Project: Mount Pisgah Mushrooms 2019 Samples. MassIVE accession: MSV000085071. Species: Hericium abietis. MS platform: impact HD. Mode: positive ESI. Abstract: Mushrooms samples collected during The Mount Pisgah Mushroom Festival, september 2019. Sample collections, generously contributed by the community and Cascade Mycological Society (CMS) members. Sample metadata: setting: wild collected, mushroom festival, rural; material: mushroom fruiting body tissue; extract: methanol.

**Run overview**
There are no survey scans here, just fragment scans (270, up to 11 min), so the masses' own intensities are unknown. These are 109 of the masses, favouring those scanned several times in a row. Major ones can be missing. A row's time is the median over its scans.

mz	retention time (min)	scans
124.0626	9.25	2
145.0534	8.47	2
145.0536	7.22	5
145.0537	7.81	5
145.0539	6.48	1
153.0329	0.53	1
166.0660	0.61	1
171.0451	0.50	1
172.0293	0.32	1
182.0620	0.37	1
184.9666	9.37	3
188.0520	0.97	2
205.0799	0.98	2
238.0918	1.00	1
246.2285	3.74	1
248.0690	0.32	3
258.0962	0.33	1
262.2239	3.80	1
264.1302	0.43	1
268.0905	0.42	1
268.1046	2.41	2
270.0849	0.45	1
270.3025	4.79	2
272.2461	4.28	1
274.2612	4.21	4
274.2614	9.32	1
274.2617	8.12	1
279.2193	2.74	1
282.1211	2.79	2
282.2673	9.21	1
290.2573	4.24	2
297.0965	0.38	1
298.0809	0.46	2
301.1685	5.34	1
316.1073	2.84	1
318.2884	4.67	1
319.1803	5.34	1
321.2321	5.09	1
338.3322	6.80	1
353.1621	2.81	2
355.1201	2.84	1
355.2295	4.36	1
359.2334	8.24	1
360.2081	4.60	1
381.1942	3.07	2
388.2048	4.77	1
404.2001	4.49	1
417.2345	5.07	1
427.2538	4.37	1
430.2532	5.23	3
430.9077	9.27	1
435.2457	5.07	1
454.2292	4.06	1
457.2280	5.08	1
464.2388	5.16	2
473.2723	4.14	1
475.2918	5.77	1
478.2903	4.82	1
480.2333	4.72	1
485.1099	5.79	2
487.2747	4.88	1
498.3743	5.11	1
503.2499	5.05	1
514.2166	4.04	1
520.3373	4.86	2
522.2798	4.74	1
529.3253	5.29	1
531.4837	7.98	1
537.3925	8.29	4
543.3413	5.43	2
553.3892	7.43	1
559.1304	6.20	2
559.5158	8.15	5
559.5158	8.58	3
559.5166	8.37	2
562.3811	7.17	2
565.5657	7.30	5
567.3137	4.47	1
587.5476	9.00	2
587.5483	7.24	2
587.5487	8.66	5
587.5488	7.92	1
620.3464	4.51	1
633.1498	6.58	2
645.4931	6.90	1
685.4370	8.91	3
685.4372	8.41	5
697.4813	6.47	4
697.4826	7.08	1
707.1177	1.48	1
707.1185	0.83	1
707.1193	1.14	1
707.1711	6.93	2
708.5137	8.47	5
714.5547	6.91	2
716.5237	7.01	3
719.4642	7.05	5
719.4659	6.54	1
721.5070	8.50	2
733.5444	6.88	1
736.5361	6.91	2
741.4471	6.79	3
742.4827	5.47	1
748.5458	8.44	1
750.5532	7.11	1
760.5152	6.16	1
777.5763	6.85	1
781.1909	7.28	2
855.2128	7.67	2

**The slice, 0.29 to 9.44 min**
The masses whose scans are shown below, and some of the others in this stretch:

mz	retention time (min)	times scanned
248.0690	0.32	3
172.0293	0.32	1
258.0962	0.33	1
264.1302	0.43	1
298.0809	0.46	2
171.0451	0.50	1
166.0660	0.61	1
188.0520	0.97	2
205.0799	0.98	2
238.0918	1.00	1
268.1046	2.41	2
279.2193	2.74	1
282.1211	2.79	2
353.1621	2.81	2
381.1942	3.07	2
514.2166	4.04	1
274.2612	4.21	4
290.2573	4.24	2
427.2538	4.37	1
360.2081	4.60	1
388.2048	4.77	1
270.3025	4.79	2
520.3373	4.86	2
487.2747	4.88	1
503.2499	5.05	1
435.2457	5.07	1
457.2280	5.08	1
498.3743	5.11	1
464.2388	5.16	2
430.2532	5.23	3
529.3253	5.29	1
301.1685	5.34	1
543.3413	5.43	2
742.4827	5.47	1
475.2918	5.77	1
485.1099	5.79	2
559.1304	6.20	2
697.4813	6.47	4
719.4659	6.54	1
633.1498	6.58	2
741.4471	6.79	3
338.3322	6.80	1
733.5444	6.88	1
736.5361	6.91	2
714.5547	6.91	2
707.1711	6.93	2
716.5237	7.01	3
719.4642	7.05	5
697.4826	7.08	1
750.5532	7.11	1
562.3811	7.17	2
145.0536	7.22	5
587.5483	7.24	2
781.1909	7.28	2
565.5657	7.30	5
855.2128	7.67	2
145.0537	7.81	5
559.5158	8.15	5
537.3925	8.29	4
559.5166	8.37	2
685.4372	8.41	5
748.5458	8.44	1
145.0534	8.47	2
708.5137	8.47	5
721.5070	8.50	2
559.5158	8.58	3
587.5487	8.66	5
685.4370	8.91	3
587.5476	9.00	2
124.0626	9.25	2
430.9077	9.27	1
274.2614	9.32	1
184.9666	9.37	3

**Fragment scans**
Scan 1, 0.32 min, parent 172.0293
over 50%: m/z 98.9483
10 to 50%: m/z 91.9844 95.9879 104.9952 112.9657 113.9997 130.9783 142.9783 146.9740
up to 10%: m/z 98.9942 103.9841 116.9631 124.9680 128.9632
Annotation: Reads as inorganic or metal-containing ion. Confidence 0.80.

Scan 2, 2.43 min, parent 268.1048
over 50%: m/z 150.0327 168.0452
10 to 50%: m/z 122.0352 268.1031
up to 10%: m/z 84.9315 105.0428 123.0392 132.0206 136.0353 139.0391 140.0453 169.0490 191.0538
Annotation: By mass alone: 140.0453 C5H6N3O2+.

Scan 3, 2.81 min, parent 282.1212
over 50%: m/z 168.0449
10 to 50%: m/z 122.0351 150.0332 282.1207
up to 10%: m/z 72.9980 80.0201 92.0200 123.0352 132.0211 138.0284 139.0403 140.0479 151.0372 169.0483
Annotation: Unknown.

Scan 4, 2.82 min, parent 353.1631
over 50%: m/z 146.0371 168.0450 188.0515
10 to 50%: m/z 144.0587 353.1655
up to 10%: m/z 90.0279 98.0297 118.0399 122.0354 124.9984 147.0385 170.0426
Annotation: Candidate ion formulas, none certain: C16H22FN4O4+ 0.69. The first would be C16H21FN4O4 as [M+H]+. If C16H22FN4O4+: assigned ions: 188.0515 C11H7FNO+, 118.0399 C6H4N3+.

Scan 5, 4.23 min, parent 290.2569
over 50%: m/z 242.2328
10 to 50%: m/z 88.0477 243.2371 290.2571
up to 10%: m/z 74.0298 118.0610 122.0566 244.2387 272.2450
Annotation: No annotation.

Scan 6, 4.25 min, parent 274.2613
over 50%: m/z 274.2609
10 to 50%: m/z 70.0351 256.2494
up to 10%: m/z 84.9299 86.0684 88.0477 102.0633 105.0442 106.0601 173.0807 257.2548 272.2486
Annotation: Precursor loses H2O to 256.2494.

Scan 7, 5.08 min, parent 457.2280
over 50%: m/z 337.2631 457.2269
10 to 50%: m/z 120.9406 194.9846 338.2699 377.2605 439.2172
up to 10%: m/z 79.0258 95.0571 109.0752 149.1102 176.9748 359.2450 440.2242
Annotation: Precursor loses H2O to 439.2172, HPO3 to 377.2605. By mass alone: 109.0752 C6H9N2+.

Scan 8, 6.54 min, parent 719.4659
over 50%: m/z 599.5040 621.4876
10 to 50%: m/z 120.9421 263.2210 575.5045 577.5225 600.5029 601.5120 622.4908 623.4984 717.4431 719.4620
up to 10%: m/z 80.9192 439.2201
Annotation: Best ion formula, uncertain: C39H69NaO8P+. Confidence 0.51.
Peak assignments:
- m/z 263.2210 C14H31O4+
- m/z 439.2201 C21H37NaO6P+
- m/z 575.5045 C37H67O4+ (C2H2NaO4P lost)
- m/z 599.5040 C37H68NaO4+ (C2HO4P lost)
- m/z 621.4876 C39H66NaO4+ (H3PO4 lost)
- m/z 623.4984 C39H68NaO4+ (HO4P lost)
- m/z 719.4620 C39H69NaO8P+ (precursor)

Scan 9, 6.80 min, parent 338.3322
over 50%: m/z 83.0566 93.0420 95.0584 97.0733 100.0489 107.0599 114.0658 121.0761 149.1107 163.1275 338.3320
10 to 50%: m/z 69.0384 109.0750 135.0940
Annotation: By mass alone: 121.0761 C7H9N2+, 114.0658 C4H8N3O+, 107.0599 C6H7N2+.

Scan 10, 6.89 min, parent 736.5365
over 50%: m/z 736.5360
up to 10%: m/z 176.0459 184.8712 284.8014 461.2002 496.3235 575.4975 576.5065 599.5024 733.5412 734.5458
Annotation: Best ion formula, uncertain: C40H75NNaO9+. This ion alone may not settle the call.

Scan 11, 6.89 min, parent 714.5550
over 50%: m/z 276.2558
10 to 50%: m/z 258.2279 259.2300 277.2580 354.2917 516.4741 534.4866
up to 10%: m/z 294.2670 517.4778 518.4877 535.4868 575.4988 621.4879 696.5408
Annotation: Best ion formula, uncertain: C40H76NO9+.

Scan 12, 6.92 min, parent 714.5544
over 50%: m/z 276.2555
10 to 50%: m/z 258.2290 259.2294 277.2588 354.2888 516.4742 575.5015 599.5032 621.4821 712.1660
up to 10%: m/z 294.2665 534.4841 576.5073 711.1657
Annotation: Best ion formula, uncertain: C40H76NO9+.

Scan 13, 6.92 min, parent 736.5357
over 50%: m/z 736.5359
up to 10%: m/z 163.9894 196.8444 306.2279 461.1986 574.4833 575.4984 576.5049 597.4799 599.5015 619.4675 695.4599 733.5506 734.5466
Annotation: Best ion formula, uncertain: C40H75NNaO9+. This ion alone may not settle the call.

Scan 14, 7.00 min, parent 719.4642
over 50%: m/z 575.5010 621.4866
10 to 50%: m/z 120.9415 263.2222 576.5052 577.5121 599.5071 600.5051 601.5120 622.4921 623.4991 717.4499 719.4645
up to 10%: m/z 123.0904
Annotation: Best ion formula, uncertain: C39H69NaO8P+. A better scan would help confirm this.

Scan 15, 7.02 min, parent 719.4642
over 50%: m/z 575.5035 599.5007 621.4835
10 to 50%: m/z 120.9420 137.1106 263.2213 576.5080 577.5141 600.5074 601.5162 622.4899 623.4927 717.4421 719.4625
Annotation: Ion C39H69NaO8P+, likely [M+Na]+ of C39H69O8P; structure open. A better scan would help confirm this. Confidence 0.84.
Peak assignments:
- m/z 263.2213 C14H31O4+
- m/z 599.5007 C37H68NaO4+ (C2HO4P lost)
- m/z 621.4835 C39H66NaO4+ (H3PO4 lost)
- m/z 622.4899 C39H67NaO4+•
- m/z 719.4625 C39H69NaO8P+ (precursor)

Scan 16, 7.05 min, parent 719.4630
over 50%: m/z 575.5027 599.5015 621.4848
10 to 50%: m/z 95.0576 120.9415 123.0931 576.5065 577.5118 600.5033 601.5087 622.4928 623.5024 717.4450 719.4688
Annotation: Ion C39H69NaO8P+, likely [M+Na]+ of C39H69O8P; structure open. A better scan would help confirm this. Confidence 0.84.
Peak assignments:
- m/z 599.5015 C37H68NaO4+ (C2HO4P lost)
- m/z 621.4848 C39H66NaO4+ (H3PO4 lost)
- m/z 622.4928 C39H67NaO4+•
- m/z 623.5024 C39H68NaO4+ (HO4P lost)
- m/z 719.4688 C39H69NaO8P+ (precursor)

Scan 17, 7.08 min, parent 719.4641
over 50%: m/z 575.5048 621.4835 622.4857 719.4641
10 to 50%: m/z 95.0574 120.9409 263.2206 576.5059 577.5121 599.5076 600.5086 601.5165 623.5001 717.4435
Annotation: Best ion formula, uncertain: C39H69NaO8P+. A better scan would help confirm this.

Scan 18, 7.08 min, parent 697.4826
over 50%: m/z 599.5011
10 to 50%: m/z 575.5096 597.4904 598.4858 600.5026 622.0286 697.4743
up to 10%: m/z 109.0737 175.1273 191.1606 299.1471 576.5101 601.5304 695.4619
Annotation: Elutes with scan 15, and together they fit one molecule, C39H69O8P, as [M+Na]+ there and [M+H]+ here. Lipid PA 36:4 (C39H69O8P, [M+H]+); chains and positions are not fixed. Confidence 1.00.
Peak assignments:
- m/z 597.4904 C39H65O4+
- m/z 599.5011 C39H67O4+ (H3PO4 lost)
- m/z 697.4743 C39H70O8P+ (precursor)

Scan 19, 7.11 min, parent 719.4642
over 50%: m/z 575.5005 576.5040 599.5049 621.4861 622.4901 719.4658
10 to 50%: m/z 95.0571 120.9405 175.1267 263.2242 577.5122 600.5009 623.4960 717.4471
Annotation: Elutes with scan 18, and together they fit one molecule, C39H69O8P, as [M+H]+ there and [M+Na]+ here. That would make the ion C39H69NaO8P+.

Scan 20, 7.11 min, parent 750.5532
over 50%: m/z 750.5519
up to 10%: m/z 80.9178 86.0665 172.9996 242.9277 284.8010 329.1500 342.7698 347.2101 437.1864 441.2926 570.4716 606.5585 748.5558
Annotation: Best ion formula, uncertain: C41H77NNaO9+. A better scan would help confirm this.

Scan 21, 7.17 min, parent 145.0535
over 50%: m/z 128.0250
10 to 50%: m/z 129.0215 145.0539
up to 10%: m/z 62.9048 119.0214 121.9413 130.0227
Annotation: Best ion formula, uncertain: C6H10ClN2+. A better scan would help confirm this.

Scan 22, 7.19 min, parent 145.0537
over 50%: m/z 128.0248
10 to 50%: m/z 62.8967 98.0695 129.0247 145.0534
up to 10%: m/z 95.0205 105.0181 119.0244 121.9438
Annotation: Best ion formula, uncertain: C6H10ClN2+. A better scan would help confirm this.

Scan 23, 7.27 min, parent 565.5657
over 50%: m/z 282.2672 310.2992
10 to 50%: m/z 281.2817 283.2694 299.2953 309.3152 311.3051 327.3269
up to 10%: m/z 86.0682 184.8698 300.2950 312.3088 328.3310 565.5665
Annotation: Candidate ion formulas, none certain: C36H73N2O2+ 0.21.

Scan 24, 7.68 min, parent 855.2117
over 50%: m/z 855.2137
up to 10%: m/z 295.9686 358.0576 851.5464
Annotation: Best ion formula, uncertain: C42H40NaO18+. A better scan would help confirm this.

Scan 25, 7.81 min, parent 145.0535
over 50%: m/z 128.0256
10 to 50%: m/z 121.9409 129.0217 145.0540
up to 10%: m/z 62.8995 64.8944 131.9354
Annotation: Precursor loses NH3 to 128.0256. Candidate ion formulas, none certain: C6H10ClN2+ 0.09.

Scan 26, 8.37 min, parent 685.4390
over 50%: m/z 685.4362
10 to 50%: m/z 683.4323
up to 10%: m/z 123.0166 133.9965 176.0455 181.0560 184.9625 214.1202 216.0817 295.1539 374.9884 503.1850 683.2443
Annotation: Best ion formula, uncertain: C42H63NaO4P+. This ion alone may not settle the call.

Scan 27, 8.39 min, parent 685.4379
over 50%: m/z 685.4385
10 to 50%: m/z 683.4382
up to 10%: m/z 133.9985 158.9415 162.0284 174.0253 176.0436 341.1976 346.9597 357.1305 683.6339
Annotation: Best ion formula, uncertain: C42H63NaO4P+. This ion alone may not settle the call.

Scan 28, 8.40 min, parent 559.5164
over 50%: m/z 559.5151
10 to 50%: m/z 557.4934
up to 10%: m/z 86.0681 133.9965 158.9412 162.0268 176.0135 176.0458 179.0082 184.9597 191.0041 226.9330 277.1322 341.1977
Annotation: Reads as inorganic or metal-containing ion. A better scan would help confirm this. Confidence 0.74.

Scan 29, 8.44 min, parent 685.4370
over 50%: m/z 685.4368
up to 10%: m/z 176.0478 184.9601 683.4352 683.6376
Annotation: The ion is C42H63NaO4P+. This ion alone may not settle the call.

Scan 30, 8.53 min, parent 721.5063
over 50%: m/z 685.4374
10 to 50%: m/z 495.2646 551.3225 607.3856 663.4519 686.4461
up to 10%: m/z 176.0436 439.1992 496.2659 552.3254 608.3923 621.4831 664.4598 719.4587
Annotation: Best ion formula, uncertain: C44H70N2O4P+. This ion alone may not settle the call. Much of the strong signal is not assigned to this ion.

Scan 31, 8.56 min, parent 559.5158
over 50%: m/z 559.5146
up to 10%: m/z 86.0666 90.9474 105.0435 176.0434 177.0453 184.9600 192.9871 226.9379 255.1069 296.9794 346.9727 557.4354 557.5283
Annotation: Reads as inorganic or metal-containing ion. A better scan would help confirm this. Confidence 0.78.

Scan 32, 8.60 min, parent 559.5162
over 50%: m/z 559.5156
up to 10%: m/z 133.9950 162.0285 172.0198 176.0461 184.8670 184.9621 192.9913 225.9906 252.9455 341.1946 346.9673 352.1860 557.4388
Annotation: Reads as inorganic or metal-containing ion. A better scan would help confirm this. Confidence 0.78.

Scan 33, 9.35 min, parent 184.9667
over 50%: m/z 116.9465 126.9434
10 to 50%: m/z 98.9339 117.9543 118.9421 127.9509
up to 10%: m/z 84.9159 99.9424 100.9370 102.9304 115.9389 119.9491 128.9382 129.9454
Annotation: Reads as inorganic or metal-containing ion. Confidence 0.80.

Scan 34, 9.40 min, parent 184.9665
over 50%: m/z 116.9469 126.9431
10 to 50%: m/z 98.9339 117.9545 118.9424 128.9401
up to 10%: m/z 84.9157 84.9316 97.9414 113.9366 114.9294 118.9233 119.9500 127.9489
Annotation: Reads as inorganic or metal-containing ion. Confidence 0.80.

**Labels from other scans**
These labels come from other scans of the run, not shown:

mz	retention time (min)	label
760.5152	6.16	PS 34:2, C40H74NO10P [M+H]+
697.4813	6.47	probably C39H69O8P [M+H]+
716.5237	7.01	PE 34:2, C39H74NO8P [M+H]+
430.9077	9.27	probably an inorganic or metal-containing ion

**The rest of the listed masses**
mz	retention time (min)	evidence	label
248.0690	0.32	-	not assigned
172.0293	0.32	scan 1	probably an inorganic or metal-containing ion
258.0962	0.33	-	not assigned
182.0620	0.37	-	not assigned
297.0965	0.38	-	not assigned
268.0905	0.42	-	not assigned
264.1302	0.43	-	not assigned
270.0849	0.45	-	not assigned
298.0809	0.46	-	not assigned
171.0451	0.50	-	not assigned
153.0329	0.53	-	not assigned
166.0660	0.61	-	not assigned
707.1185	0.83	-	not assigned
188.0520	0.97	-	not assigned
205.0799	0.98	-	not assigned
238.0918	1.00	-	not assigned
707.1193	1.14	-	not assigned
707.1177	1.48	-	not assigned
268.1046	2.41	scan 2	not assigned
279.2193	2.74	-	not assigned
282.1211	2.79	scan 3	not assigned
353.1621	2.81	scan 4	not assigned
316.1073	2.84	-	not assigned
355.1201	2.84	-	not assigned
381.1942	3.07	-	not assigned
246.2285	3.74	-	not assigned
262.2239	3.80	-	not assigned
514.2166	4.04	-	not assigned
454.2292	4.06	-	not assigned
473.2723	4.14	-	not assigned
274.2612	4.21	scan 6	not assigned
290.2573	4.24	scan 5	not assigned
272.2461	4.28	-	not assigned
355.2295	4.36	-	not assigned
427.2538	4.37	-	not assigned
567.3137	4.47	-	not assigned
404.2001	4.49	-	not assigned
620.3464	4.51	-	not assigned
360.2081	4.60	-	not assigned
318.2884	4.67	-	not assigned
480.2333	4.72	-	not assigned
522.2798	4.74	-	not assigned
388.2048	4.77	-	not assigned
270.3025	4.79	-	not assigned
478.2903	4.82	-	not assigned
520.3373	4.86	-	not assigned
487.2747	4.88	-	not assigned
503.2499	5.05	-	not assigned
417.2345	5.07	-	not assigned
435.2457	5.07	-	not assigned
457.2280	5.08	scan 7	not assigned
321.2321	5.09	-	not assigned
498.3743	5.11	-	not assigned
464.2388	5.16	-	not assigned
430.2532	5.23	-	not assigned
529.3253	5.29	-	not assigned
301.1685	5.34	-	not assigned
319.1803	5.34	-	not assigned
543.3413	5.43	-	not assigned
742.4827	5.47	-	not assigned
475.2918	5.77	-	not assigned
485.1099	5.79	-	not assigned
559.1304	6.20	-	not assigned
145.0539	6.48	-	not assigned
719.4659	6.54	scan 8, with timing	probably [M+Na]+ of the molecule that gives 697.4813 (C39H69O8P)
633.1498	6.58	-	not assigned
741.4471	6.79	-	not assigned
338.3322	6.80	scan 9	not assigned
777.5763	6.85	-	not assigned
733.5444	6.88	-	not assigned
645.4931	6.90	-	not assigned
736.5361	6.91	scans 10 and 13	tentatively C40H75NNaO9+
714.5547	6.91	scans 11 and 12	tentatively C40H76NO9+
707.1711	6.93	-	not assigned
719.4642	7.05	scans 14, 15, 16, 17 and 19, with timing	probably [M+Na]+ of the molecule that gives 697.4826 (PA 36:4)
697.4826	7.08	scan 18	PA 36:4, C39H69O8P [M+H]+
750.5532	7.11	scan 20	tentatively C41H77NNaO9+
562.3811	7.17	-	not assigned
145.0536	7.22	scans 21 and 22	tentatively C6H10ClN2+
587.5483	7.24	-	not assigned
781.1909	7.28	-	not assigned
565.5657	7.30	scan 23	not assigned
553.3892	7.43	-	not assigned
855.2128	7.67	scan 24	tentatively C42H40NaO18+
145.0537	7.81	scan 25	not assigned
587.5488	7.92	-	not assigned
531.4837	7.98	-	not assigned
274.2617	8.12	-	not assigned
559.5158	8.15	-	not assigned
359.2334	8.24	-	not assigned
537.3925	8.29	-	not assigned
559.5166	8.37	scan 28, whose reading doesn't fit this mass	not assigned
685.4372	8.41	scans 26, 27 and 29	tentatively C42H63NaO4P+
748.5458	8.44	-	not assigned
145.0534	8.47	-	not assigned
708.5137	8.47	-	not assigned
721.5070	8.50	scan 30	tentatively C44H70N2O4P+ (the spectrum may be mixed)
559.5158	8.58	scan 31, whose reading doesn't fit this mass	not assigned
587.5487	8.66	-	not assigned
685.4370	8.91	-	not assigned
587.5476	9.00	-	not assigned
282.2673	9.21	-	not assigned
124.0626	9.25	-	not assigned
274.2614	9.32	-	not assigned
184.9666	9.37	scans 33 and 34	probably an inorganic or metal-containing ion

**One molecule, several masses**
- At 6.47 min, 2 masses probably come from one molecule, C39H69O8P: 697.4813 [M+H]+ and 719.4659 [M+Na]+.
- At 7.08 min, 2 masses probably come from one molecule, PA 36:4 (C39H69O8P): 697.4826 [M+H]+ and 719.4642 [M+Na]+.